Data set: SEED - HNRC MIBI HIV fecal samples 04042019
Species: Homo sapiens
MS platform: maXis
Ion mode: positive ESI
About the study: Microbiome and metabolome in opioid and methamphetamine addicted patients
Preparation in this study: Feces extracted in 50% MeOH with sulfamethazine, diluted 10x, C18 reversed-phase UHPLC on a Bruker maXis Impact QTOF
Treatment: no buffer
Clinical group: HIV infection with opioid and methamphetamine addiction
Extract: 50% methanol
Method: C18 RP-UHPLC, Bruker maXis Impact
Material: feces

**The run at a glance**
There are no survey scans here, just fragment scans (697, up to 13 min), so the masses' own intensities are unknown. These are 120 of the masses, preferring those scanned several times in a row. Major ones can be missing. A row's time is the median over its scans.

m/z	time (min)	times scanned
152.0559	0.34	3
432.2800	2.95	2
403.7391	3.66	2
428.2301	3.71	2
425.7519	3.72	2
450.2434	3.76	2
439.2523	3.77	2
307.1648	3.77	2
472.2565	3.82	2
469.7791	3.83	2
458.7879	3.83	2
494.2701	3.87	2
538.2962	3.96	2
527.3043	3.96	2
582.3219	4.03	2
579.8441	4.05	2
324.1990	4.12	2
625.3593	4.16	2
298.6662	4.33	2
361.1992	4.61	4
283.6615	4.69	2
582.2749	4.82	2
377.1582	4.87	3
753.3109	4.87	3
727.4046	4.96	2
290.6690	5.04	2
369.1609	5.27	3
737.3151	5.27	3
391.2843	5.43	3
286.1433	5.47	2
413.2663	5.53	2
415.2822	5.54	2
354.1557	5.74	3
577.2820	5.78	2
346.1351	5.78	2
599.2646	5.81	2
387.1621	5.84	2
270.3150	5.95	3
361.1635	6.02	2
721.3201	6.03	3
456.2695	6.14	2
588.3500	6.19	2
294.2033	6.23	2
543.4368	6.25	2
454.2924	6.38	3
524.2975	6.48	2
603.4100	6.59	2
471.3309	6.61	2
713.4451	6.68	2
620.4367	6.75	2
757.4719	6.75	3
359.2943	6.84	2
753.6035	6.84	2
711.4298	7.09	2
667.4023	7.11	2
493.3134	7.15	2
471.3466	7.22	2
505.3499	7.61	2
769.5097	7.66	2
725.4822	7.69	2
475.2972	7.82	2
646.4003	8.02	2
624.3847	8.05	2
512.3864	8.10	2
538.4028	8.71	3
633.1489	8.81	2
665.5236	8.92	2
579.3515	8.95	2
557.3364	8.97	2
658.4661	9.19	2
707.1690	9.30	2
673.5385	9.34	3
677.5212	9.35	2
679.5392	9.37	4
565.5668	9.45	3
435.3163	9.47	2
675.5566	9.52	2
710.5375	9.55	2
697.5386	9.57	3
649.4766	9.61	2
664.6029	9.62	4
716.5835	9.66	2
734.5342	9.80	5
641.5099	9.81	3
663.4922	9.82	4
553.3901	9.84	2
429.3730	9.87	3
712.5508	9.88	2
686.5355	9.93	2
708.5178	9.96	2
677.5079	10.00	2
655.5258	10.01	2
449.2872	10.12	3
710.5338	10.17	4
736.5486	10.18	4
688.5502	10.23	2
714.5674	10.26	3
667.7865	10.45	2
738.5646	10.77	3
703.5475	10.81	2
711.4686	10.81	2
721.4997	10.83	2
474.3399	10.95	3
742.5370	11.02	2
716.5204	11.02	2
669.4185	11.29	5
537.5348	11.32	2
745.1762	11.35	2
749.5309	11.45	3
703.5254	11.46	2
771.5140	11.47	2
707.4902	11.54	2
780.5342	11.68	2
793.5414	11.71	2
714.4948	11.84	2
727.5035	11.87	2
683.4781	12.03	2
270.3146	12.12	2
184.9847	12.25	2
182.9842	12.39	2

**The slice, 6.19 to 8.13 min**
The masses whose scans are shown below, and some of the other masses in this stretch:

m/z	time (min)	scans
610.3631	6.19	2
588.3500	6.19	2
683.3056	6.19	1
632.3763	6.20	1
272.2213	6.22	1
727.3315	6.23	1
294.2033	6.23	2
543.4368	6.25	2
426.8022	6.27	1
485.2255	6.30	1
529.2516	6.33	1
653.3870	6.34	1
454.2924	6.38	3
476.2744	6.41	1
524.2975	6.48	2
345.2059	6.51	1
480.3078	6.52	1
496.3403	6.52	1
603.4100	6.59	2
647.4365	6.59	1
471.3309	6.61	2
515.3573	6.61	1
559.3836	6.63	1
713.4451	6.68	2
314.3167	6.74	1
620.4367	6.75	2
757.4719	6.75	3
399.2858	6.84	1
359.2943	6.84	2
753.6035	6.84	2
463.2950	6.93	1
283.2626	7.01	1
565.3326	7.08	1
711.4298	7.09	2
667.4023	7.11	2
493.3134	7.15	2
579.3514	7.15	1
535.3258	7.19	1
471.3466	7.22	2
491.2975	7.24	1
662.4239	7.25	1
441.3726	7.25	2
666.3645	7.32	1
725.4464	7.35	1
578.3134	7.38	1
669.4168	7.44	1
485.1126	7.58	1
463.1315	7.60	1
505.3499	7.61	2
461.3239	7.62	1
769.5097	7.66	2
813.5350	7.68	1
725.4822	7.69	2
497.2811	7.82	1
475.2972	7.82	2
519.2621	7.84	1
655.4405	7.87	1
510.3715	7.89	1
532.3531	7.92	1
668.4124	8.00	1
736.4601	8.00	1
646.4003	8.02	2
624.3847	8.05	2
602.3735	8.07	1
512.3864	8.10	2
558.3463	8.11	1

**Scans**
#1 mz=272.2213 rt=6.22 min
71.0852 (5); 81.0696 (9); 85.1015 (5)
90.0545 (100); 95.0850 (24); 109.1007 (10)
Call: The ion is C15H30NO3+. Class: Carboxylic acids and derivatives.
Peak formulas, by exact mass: m/z 109.1007 C8H13+; m/z 95.0850 C7H11+; m/z 90.0545 C3H8NO2+; m/z 85.1015 C6H13+; m/z 81.0696 C6H9+; m/z 71.0852 C5H11+

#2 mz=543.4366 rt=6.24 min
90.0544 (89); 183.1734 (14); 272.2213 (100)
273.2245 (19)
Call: The ion is C30H59N2O6+. Class: Carboxylic acids and derivatives.
Peak formulas, by exact mass: m/z 272.2213 C15H30NO3+; m/z 183.1734 C12H23O+; m/z 90.0544 C3H8NO2+

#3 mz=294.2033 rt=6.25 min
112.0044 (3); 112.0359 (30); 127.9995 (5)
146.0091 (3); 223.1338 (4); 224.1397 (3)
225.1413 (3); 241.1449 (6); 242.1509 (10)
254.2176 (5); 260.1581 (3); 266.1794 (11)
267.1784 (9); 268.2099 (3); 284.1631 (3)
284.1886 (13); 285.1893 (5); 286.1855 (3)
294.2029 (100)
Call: [M+Na]+ of C15H29NO3; probably N-Dodecanoyl-N-methylglycine, CCCCCCCCCCCC(=O)N(C)CC(=O)O or a near isomer.

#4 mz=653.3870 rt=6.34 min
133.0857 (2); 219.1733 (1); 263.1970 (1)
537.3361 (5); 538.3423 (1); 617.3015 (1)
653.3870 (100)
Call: Low-mass fragments fit 133.0857 C6H13O3+. Candidate ion formulas, none certain: C33H58NaO11+, score 0.21.

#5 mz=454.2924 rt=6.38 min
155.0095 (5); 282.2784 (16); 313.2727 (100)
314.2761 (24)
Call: Fragments are those of a lysophosphatidylethanolamine. Mass fits LPE 16:0, C21H44NO7P, as [M+H]+.
Peak formulas, by exact mass: m/z 313.2727 C19H37O3+; m/z 282.2784 C18H36NO+; m/z 155.0095 C3H8O5P+

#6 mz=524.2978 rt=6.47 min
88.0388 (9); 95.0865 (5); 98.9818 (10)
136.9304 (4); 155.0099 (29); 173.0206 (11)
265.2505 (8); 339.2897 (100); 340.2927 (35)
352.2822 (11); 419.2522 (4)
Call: Tentatively the lipid LPS 18:1 (C24H46NO9P, [M+H]+).
Peak formulas, by exact mass: m/z 419.2522 C21H40O6P+; m/z 352.2822 C21H38NO3+; m/z 339.2897 C21H39O3+; m/z 265.2505 C18H33O+; m/z 173.0206 C3H10O6P+; m/z 155.0099 C3H8O5P+; m/z 88.0388 C3H6NO2+

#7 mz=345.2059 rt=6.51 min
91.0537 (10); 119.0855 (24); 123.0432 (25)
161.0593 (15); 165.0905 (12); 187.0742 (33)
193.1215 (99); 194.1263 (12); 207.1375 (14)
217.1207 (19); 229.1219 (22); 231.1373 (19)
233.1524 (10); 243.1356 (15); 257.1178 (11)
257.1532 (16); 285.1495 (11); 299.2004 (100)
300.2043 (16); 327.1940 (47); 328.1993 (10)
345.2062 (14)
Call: Level 3: C21H28O4 | [M+H]+ | 11-Nor-9-carboxy-.DELTA.9-THC or isomer | C12CCC(C(=O)O)=CC1c1c(O)cc(CCCCC)cc1OC2(C)C. Belongs to Organoheterocyclic compounds > Benzopyrans.
Peak formulas, by exact mass: m/z 345.2062 C21H29O4+ precursor; m/z 327.1940 C21H27O3+ (H2O lost); m/z 299.2004 C20H27O2+ (CH2O2 lost); m/z 257.1532 C17H21O2+ (C4H8O2 lost); m/z 231.1373 C15H19O2+; m/z 229.1219 C15H17O2+; m/z 217.1207 C14H17O2+; m/z 193.1215 C12H17O2+; m/z 187.0742 C12H11O2+; m/z 165.0905 C10H13O2+; m/z 123.0432 C7H7O2+; m/z 119.0855 C9H11+

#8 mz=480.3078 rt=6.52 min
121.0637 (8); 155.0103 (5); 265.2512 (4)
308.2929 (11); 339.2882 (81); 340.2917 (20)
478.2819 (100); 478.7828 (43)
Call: Lipid: LPE 18:1 (C23H46NO7P, [M+H]+).
Peak formulas, by exact mass: m/z 339.2882 C21H39O3+; m/z 308.2929 C20H38NO+; m/z 265.2512 C18H33O+; m/z 155.0103 C3H8O5P+; m/z 121.0637 C8H9O+

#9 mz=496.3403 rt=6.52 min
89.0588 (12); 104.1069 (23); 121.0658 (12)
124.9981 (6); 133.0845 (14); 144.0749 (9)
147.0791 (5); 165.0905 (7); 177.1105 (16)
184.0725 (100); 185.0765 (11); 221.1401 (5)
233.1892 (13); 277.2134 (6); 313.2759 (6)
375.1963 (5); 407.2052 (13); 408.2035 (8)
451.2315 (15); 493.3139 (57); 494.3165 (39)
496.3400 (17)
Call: Fragments are those of a lysophosphatidylcholine. Mass fits LPC 16:0, C24H50NO7P, as [M+H]+.
Peak formulas, by exact mass: m/z 496.3400 C24H51NO7P+ precursor; m/z 233.1892 C16H25O+; m/z 184.0725 C5H15NO4P+; m/z 165.0905 C10H13O2+; m/z 147.0791 C10H11O+; m/z 104.1069 C5H14NO+

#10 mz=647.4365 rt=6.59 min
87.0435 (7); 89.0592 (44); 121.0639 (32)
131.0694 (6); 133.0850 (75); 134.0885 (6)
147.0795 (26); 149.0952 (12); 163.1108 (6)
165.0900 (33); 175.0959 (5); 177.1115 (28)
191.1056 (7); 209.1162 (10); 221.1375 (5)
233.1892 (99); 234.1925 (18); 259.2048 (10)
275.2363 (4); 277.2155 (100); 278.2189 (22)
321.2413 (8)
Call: Ion C34H63O11+, likely [M+H]+ of C34H62O11; structure open.
Chance of each structure for C34H62O11 [M+H]+: Oxtoxynol-10, CC(C)(C)CC(C)(C)c1ccc(OCCOCCOCCOCCOCCOCCOCCOCCOCCOCCO)cc1: 0.45; CCCCCCCCc1ccc(OCCOCCOCCOCCOCCOCCOCCOCCOCCOCCO)cc1: 0.10; CC(C)(C)CC(C)(C)c1ccccc1OCCOCCOCCOCCOCCOCCOCCOCCOCCOCCO: 0.04; none of these: 0.41
Peak formulas, by exact mass: m/z 321.2413 C20H33O3+; m/z 277.2155 C18H29O2+; m/z 275.2363 C19H31O+; m/z 259.2048 C18H27O+; m/z 233.1892 C16H25O+; m/z 221.1375 C10H21O5+; m/z 209.1162 C12H17O3+; m/z 191.1056 C12H15O2+; m/z 177.1115 C8H17O4+; m/z 175.0959 C8H15O4+; m/z 165.0900 C10H13O2+; m/z 163.1108 C11H15O+; m/z 149.0952 C10H13O+; m/z 147.0795 C10H11O+; m/z 133.0850 C6H13O3+; m/z 131.0694 C6H11O3+; m/z 121.0639 C8H9O+; m/z 89.0592 C4H9O2+; m/z 87.0435 C4H7O2+

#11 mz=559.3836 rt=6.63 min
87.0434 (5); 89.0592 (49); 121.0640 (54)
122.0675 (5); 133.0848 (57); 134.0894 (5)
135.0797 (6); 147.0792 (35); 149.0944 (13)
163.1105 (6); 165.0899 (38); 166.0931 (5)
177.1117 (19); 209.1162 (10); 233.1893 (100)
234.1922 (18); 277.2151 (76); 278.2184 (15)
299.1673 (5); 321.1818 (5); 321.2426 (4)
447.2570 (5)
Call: Ion C30H55O9+, likely [M+H]+ of C30H54O9; structure open.
Chance of each structure for C30H54O9 [M+H]+: Anapoe-X-114, CC(C)(C)CC(C)(C)c1ccc(OCCOCCOCCOCCOCCOCCOCCOCCO)cc1: 0.38; CCCCCCCCc1ccc(OCCOCCOCCOCCOCCOCCOCCOCCO)cc1: 0.15; none of these: 0.47
Peak formulas, by exact mass: m/z 447.2570 C22H39O9+; m/z 321.2426 C20H33O3+; m/z 299.1673 C12H27O8+; m/z 277.2151 C18H29O2+; m/z 233.1893 C16H25O+; m/z 209.1162 C12H17O3+; m/z 177.1117 C8H17O4+; m/z 165.0899 C10H13O2+; m/z 163.1105 C11H15O+; m/z 149.0944 C10H13O+; m/z 147.0792 C10H11O+; m/z 135.0797 C9H11O+; m/z 133.0848 C6H13O3+; m/z 121.0640 C8H9O+; m/z 89.0592 C4H9O2+; m/z 87.0434 C4H7O2+

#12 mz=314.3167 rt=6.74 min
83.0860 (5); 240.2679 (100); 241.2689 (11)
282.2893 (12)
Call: Mass differences fit CH4O to 282.2893. Candidate ion formulas, none certain: C18H40N3O+, score 0.65. The first would be C18H39N3O as [M+H]+. Assuming C18H40N3O+: peaks explained: 282.2893 C17H36N3+, 240.2679 C16H34N+, 83.0860 C6H11+.

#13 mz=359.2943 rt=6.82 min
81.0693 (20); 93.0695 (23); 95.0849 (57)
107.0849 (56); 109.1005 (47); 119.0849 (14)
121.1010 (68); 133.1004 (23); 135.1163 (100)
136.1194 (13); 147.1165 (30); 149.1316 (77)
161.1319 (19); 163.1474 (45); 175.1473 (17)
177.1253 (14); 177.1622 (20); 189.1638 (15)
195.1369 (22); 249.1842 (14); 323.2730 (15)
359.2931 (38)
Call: The ion is C24H39O2+. Class: Steroids and steroid derivatives.
Peak formulas, by exact mass: m/z 359.2931 C24H39O2+ precursor; m/z 323.2730 C24H35+ (2 H2O lost); m/z 249.1842 C16H25O2+; m/z 195.1369 C12H19O2+; m/z 189.1638 C14H21+; m/z 177.1622 C13H21+; m/z 175.1473 C13H19+; m/z 163.1474 C12H19+; m/z 161.1319 C12H17+; m/z 149.1316 C11H17+; m/z 147.1165 C11H15+; m/z 135.1163 C10H15+; m/z 133.1004 C10H13+; m/z 121.1010 C9H13+; m/z 119.0849 C9H11+; m/z 109.1005 C8H13+; m/z 107.0849 C8H11+; m/z 95.0849 C7H11+; m/z 93.0695 C7H9+; m/z 81.0693 C6H9+

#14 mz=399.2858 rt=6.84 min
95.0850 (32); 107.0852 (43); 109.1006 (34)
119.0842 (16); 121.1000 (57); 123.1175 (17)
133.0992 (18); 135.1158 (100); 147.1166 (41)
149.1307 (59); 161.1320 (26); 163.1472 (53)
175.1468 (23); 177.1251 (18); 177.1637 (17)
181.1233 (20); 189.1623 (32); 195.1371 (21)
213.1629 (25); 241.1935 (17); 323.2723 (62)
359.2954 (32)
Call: C24H40O3, seen as [M+Na]+. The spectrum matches Lithocholic acid, CC(CCC(=O)O)C1CCC2C3CCC4CC(O)CCC4(C)C3CCC12C (MSI level 2).
Peak formulas, by exact mass: m/z 323.2723 C24H35+; m/z 241.1935 C18H25+; m/z 213.1629 C16H21+; m/z 195.1371 C12H19O2+; m/z 189.1623 C14H21+; m/z 177.1637 C13H21+; m/z 177.1251 C10H18NaO+; m/z 175.1468 C13H19+; m/z 163.1472 C12H19+; m/z 161.1320 C12H17+; m/z 149.1307 C11H17+; m/z 147.1166 C11H15+; m/z 135.1158 C10H15+; m/z 121.1000 C9H13+; m/z 119.0842 C9H11+; m/z 109.1006 C8H13+; m/z 107.0852 C8H11+; m/z 95.0850 C7H11+

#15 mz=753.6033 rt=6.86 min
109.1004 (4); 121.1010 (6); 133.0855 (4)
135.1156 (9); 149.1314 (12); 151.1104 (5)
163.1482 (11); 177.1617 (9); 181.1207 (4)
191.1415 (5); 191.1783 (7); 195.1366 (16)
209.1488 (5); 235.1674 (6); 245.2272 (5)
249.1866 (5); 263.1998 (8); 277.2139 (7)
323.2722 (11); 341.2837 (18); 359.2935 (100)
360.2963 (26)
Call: The ion is C48H81O6+. Class: Steroids and steroid derivatives.
Peak formulas, by exact mass: m/z 359.2935 C24H39O2+; m/z 341.2837 C24H37O+; m/z 323.2722 C24H35+; m/z 277.2139 C18H29O2+; m/z 263.1998 C17H27O2+; m/z 235.1674 C15H23O2+; m/z 195.1366 C12H19O2+; m/z 191.1783 C14H23+; m/z 191.1415 C13H19O+; m/z 181.1207 C11H17O2+; m/z 163.1482 C12H19+; m/z 151.1104 C10H15O+; m/z 149.1314 C11H17+; m/z 135.1156 C10H15+; m/z 121.1010 C9H13+; m/z 109.1004 C8H13+

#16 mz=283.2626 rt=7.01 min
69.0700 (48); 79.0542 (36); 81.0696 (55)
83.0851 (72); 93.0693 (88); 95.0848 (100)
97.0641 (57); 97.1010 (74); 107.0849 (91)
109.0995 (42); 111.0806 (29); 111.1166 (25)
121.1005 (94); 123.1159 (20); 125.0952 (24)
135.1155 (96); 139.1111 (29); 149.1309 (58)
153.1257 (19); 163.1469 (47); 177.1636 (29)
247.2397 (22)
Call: Ion C18H35O2+, likely [M+H]+ of C18H34O2; structure open. Class: Fatty Acyls.
Peak formulas, by exact mass: m/z 247.2397 C18H31+ (2 H2O lost); m/z 153.1257 C10H17O+; m/z 149.1309 C11H17+; m/z 139.1111 C9H15O+; m/z 135.1155 C10H15+; m/z 125.0952 C8H13O+; m/z 123.1159 C9H15+; m/z 121.1005 C9H13+; m/z 111.1166 C8H15+; m/z 111.0806 C7H11O+; m/z 107.0849 C8H11+; m/z 97.1010 C7H13+; m/z 97.0641 C6H9O+; m/z 95.0848 C7H11+; m/z 93.0693 C7H9+; m/z 83.0851 C6H11+; m/z 81.0696 C6H9+; m/z 79.0542 C6H7+; m/z 69.0700 C5H9+

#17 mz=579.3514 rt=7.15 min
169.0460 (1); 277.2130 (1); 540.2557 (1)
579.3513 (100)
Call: Ion C30H52NaO9+, likely [M+Na]+ of C30H52O9; structure open. This ion alone may not settle the call.
Peak formulas, by exact mass: m/z 579.3513 C30H52NaO9+ precursor; m/z 169.0460 C6H10NaO4+

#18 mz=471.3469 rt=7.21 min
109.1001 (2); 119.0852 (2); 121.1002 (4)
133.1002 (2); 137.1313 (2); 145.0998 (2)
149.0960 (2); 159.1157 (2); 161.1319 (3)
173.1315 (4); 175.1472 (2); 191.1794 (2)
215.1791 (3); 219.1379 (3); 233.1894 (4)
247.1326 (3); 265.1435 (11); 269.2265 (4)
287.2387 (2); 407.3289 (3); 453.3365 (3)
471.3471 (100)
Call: Ion C30H47O4+, likely [M+H]+ of C30H46O4; structure open.
Chance of each structure for C30H46O4 [M+H]+: 11-Keto-beta-boswellic acid, CC1CCC2(C)CCC3(C)C(=CC(=O)C4C5(C)CCC(O)C(C)(C(=O)O)C5CCC43C)C2C1C: 0.26; CC1(C)CCC2(C)CCC3(C)C(=CC(=O)C4C5(C)CCC(O)C(C)(C(=O)O)C5CCC43C)C2C1: 0.10; CC1CCCC2(C)CCC3(C)C(=CC(=O)C4C5(C)CCC(O)C(C)(C(=O)O)C5CCC43C)C12C: 0.07; CC1CCC2(C)CCC3(C)C(=CC(=O)C4C5(C)CCCC(C)(C(=O)OO)C5CCC43C)C2C1C: 0.06; CC1CCC2(C)CCC3(C)C(=CC(=O)C4C5(C)C(O)CCC(C)(C(=O)O)C5CCC43C)C2C1C: 0.04; none of these: 0.47
Peak formulas, by exact mass: m/z 471.3471 C30H47O4+ precursor; m/z 453.3365 C30H45O3+ (H2O lost); m/z 407.3289 C29H43O+ (CH2O2 + H2O lost); m/z 269.2265 C20H29+; m/z 265.1435 C15H21O4+; m/z 247.1326 C15H19O3+; m/z 233.1894 C16H25O+; m/z 219.1379 C14H19O2+; m/z 215.1791 C16H23+; m/z 191.1794 C14H23+; m/z 175.1472 C13H19+; m/z 173.1315 C13H17+; m/z 161.1319 C12H17+; m/z 159.1157 C12H15+; m/z 149.0960 C10H13O+; m/z 145.0998 C11H13+; m/z 137.1313 C10H17+; m/z 133.1002 C10H13+; m/z 121.1002 C9H13+; m/z 119.0852 C9H11+; m/z 109.1001 C8H13+

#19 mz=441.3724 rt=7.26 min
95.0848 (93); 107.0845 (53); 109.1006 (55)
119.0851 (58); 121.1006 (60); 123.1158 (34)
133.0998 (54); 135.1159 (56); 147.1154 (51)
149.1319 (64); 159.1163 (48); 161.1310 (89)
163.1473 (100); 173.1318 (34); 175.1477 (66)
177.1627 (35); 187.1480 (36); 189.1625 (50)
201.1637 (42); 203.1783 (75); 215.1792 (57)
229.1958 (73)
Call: Soyaspongenol C, C30H48O2, [M+H]+, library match (level 2). SMILES C12CCC3(C)C(CC=C4C5CC(C)(C)C=CC5(C)CCC43C)C1(C)CCC(O)C2(C)CO.
Peak formulas, by exact mass: m/z 215.1792 C16H23+; m/z 203.1783 C15H23+; m/z 201.1637 C15H21+; m/z 189.1625 C14H21+; m/z 187.1480 C14H19+; m/z 177.1627 C13H21+; m/z 175.1477 C13H19+; m/z 173.1318 C13H17+; m/z 163.1473 C12H19+; m/z 161.1310 C12H17+; m/z 159.1163 C12H15+; m/z 149.1319 C11H17+; m/z 147.1154 C11H15+; m/z 135.1159 C10H15+; m/z 133.0998 C10H13+; m/z 123.1158 C9H15+; m/z 121.1006 C9H13+; m/z 119.0851 C9H11+; m/z 109.1006 C8H13+; m/z 107.0845 C8H11+; m/z 95.0848 C7H11+

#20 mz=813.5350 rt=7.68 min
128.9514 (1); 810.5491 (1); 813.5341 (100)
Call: Tentative composition C42H78NaO13+. This ion alone may not settle the call.

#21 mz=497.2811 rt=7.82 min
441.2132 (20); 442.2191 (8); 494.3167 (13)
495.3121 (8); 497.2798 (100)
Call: Tentative composition C28H43NaO4P+. This ion alone may not settle the call.

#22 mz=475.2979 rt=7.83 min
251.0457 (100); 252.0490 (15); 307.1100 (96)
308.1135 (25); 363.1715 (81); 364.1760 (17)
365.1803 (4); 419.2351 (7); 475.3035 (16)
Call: Ion C28H44O4P+, likely [M+H]+ of C28H43O4P; structure open. Class: Organic phosphoric acids and derivatives.
Peak formulas, by exact mass: m/z 363.1715 C20H28O4P+; m/z 251.0457 C12H12O4P+

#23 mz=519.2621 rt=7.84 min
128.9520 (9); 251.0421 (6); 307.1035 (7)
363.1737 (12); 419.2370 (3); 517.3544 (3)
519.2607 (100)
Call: Appears at about the same time as scan 22, and the two masses fit one molecule, C28H43O4P, as [M+H]+ there and [M+2Na-H]+ here. From this scan alone: Tentative composition C32H36N2NaO3+. This ion alone may not settle the call.
Peak formulas, by exact mass: m/z 519.2607 C32H36N2NaO3+ precursor; m/z 419.2370 C31H31O+; m/z 363.1737 C27H23O+; m/z 307.1035 C16H16N2NaO3+; m/z 251.0421 C12H8N2NaO3+

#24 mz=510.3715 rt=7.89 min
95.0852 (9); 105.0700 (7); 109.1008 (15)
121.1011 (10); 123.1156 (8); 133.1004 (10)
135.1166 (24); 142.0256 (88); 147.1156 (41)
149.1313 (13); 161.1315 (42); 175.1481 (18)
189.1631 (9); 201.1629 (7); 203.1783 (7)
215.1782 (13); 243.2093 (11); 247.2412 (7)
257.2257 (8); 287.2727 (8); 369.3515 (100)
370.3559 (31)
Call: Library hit: CC(C)CCCC(C)C1CCC2C3CC=C4CC(OP(=O)(O)OCCN)CCC4(C)C3CCC12C; C29H52NO4P; [M+H]+.
Peak formulas, by exact mass: m/z 369.3515 C27H45+ from *C1CCC2(C)C(=CCC3C2CCC2(C)C(C(C)CCCC(C)C)CCC32)C1; m/z 287.2727 C21H35+; m/z 257.2257 C19H29+; m/z 247.2412 C18H31+; m/z 243.2093 C18H27+; m/z 215.1782 C16H23+; m/z 203.1783 C15H23+; m/z 201.1629 C15H21+; m/z 189.1631 C14H21+; m/z 175.1481 C13H19+; m/z 161.1315 C12H17+; m/z 149.1313 C11H17+; m/z 147.1156 C11H15+; m/z 142.0256 C2H9NO4P+; m/z 135.1166 C10H15+; m/z 133.1004 C10H13+; m/z 123.1156 C9H15+; m/z 121.1011 C9H13+; m/z 109.1008 C8H13+; m/z 105.0700 C8H9+; m/z 95.0852 C7H11+

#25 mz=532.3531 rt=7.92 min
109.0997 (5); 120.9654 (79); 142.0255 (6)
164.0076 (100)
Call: Elutes with scan 24, and together they fit one molecule, C29H52NO4P, as [M+H]+ there and [M+Na]+ here. [M+Na]+ of C29H52NO4P; a weak lead is CC(C)CCCC(C)C1CCC2C3CC=C4CC(OP(=O)(O)OCCN)CCC4(C)C3CCC12C or something close to it. Class: Steroids and steroid derivatives.
Chance of each structure for C29H52NO4P [M+Na]+: CC(C)CCCC(C)C1CCC2C3CC=C4CC(OP(=O)(O)OCCN)CCC4(C)C3CCC12C: 0.25; none of these: 0.75
Peak formulas, by exact mass: m/z 164.0076 C2H8NNaO4P+; m/z 109.0997 C8H13+

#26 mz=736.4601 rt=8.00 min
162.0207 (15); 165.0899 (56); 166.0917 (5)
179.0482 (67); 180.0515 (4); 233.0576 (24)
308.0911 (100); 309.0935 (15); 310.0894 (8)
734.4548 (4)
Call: Ion C39H66N3O8S+, likely [M+H]+ of C39H65N3O8S; structure open. This scan alone may not settle the call.
Peak formulas, by exact mass: m/z 165.0899 C10H13O2+; m/z 162.0207 C5H8NO3S+

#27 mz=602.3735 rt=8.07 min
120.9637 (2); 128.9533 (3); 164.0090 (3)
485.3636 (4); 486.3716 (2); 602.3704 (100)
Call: Tentative composition C27H56NO13+. This scan alone may not settle the call.

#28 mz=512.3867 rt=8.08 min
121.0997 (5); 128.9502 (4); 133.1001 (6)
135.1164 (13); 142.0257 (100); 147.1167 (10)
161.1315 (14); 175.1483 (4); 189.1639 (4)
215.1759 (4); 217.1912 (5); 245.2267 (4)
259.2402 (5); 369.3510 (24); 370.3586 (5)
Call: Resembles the [M+H]+ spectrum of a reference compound (CC(C)CCCC(C)C1CCC2C3CC=C4CC(OP(=O)(O)OCCN)CCC4(C)C3CCC12C, m/z 510.3707); the precursor differs by +H2. (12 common, 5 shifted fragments) Formula C29H54NO4P, [M+H]+. The link is tentative.
Peak formulas, by exact mass: m/z 369.3510 C27H45+; m/z 259.2402 C19H31+; m/z 245.2267 C18H29+; m/z 189.1639 C14H21+; m/z 175.1483 C13H19+; m/z 161.1315 C12H17+; m/z 147.1167 C11H15+; m/z 142.0257 C2H9NO4P+; m/z 135.1164 C10H15+; m/z 133.1001 C10H13+; m/z 121.0997 C9H13+

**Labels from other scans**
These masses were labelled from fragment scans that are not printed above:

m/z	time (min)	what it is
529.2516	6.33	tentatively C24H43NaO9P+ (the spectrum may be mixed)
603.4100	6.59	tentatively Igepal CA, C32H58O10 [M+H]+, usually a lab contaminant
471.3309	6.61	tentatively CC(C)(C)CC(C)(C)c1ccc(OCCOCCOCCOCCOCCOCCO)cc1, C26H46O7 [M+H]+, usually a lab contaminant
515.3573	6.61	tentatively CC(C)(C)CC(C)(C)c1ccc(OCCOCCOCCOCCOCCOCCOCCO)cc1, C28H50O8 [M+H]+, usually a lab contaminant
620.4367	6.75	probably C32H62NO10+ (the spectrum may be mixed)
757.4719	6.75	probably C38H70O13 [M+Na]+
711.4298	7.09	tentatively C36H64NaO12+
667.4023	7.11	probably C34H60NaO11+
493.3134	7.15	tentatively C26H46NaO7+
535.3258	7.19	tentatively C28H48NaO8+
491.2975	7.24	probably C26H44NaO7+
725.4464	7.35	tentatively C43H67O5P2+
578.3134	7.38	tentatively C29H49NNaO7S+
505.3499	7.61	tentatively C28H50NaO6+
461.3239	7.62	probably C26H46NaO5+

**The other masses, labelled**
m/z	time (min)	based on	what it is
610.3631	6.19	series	likely an ethoxylated polymer, in a series with steps of C2H4O
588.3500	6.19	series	likely an ethoxylated polymer, in a series with steps of C2H4O
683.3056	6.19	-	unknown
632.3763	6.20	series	likely an ethoxylated polymer, in a series with steps of C2H4O
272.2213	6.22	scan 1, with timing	probably [M+H]+ of the molecule that gives 294.2033 (likely N-Dodecanoyl-N-methylglycine or an isomer), usually a lab contaminant
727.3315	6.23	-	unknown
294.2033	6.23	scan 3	likely N-Dodecanoyl-N-methylglycine or an isomer, C15H29NO3 [M+Na]+, usually a lab contaminant
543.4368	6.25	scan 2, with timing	probably [2M+H]+ of the molecule that gives 294.2033 (likely N-Dodecanoyl-N-methylglycine or an isomer), usually a lab contaminant
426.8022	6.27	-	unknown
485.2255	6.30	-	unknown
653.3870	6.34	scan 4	unknown
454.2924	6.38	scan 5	LPE 16:0, C21H44NO7P [M+H]+
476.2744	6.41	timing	probably [M+Na]+ of the molecule that gives 454.2924 (LPE 16:0)
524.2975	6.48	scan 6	tentatively LPS 18:1, C24H46NO9P [M+H]+
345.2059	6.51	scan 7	tentatively 11-Nor-9-carboxy-.DELTA.9-THC or an isomer, C21H28O4 [M+H]+
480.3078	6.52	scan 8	LPE 18:1, C23H46NO7P [M+H]+
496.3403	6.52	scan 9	LPC 16:0, C24H50NO7P [M+H]+
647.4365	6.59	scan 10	probably C34H62O11 [M+H]+, in a PEG-type series, so probably a contaminant
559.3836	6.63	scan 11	probably C30H54O9 [M+H]+, in a PEG-type series, so probably a contaminant
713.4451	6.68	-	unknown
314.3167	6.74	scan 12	unknown
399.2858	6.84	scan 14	putatively Lithocholic acid, C24H40O3 [M+Na]+
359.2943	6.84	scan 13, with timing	probably [M+H-H2O]+ of the molecule that gives 399.2858 (putatively Lithocholic acid)
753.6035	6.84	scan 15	C48H81O6+
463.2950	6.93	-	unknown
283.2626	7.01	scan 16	probably C18H34O2 [M+H]+
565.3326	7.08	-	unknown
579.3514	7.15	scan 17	probably C30H52O9 [M+Na]+
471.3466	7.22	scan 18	probably C30H46O4 [M+H]+
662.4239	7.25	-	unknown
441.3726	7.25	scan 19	putatively Soyaspongenol C, C30H48O2 [M+H]+
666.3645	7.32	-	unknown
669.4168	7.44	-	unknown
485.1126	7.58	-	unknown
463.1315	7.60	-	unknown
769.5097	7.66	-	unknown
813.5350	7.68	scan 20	tentatively C42H78NaO13+
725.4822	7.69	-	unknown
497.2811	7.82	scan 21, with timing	probably [M+Na]+ of the molecule that gives 475.2972 (C28H43O4P)
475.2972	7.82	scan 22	probably C28H43O4P [M+H]+
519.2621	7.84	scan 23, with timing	tentatively C32H36N2NaO3+, though it may just be [M+2Na-H]+ of the molecule that gives 475.2972 (C28H43O4P)
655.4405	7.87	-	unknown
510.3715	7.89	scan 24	putatively CC(C)CCCC(C)C1CCC2C3CC=C4CC(OP(=O)(O)OCCN)CCC4(C)C3CCC12C, C29H52NO4P [M+H]+
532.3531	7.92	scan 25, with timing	probably [M+Na]+ of the molecule that gives 510.3715 (C29H52NO4P)
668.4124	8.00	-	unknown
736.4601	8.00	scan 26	probably C39H65N3O8S [M+H]+
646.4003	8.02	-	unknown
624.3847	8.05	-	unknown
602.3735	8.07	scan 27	tentatively C27H56NO13+
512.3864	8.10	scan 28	probably C29H54NO4P [M+H]+
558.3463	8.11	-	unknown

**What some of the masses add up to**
- At 6.23 min, 3 masses probably come from one molecule, likely N-Dodecanoyl-N-methylglycine or an isomer (C15H29NO3), usually a lab contaminant: 294.2033 [M+Na]+, 272.2213 [M+H]+ and 543.4368 [2M+H]+.
- At 6.38 min, 2 masses probably come from one molecule, LPE 16:0 (C21H44NO7P): 454.2924 [M+H]+ and 476.2744 [M+Na]+.
- At 6.84 min, 2 masses probably come from one molecule, putatively Lithocholic acid (C24H40O3): 399.2858 [M+Na]+ and 359.2943 [M+H-H2O]+.
- At 7.82 min, 2 masses probably come from one molecule, C28H43O4P: 475.2972 [M+H]+ and 497.2811 [M+Na]+.
- At 7.89 min, 2 masses probably come from one molecule, putatively CC(C)CCCC(C)C1CCC2C3CC=C4CC(OP(=O)(O)OCCN)CCC4(C)C3CCC12C (C29H52NO4P): 510.3715 [M+H]+ and 532.3531 [M+Na]+.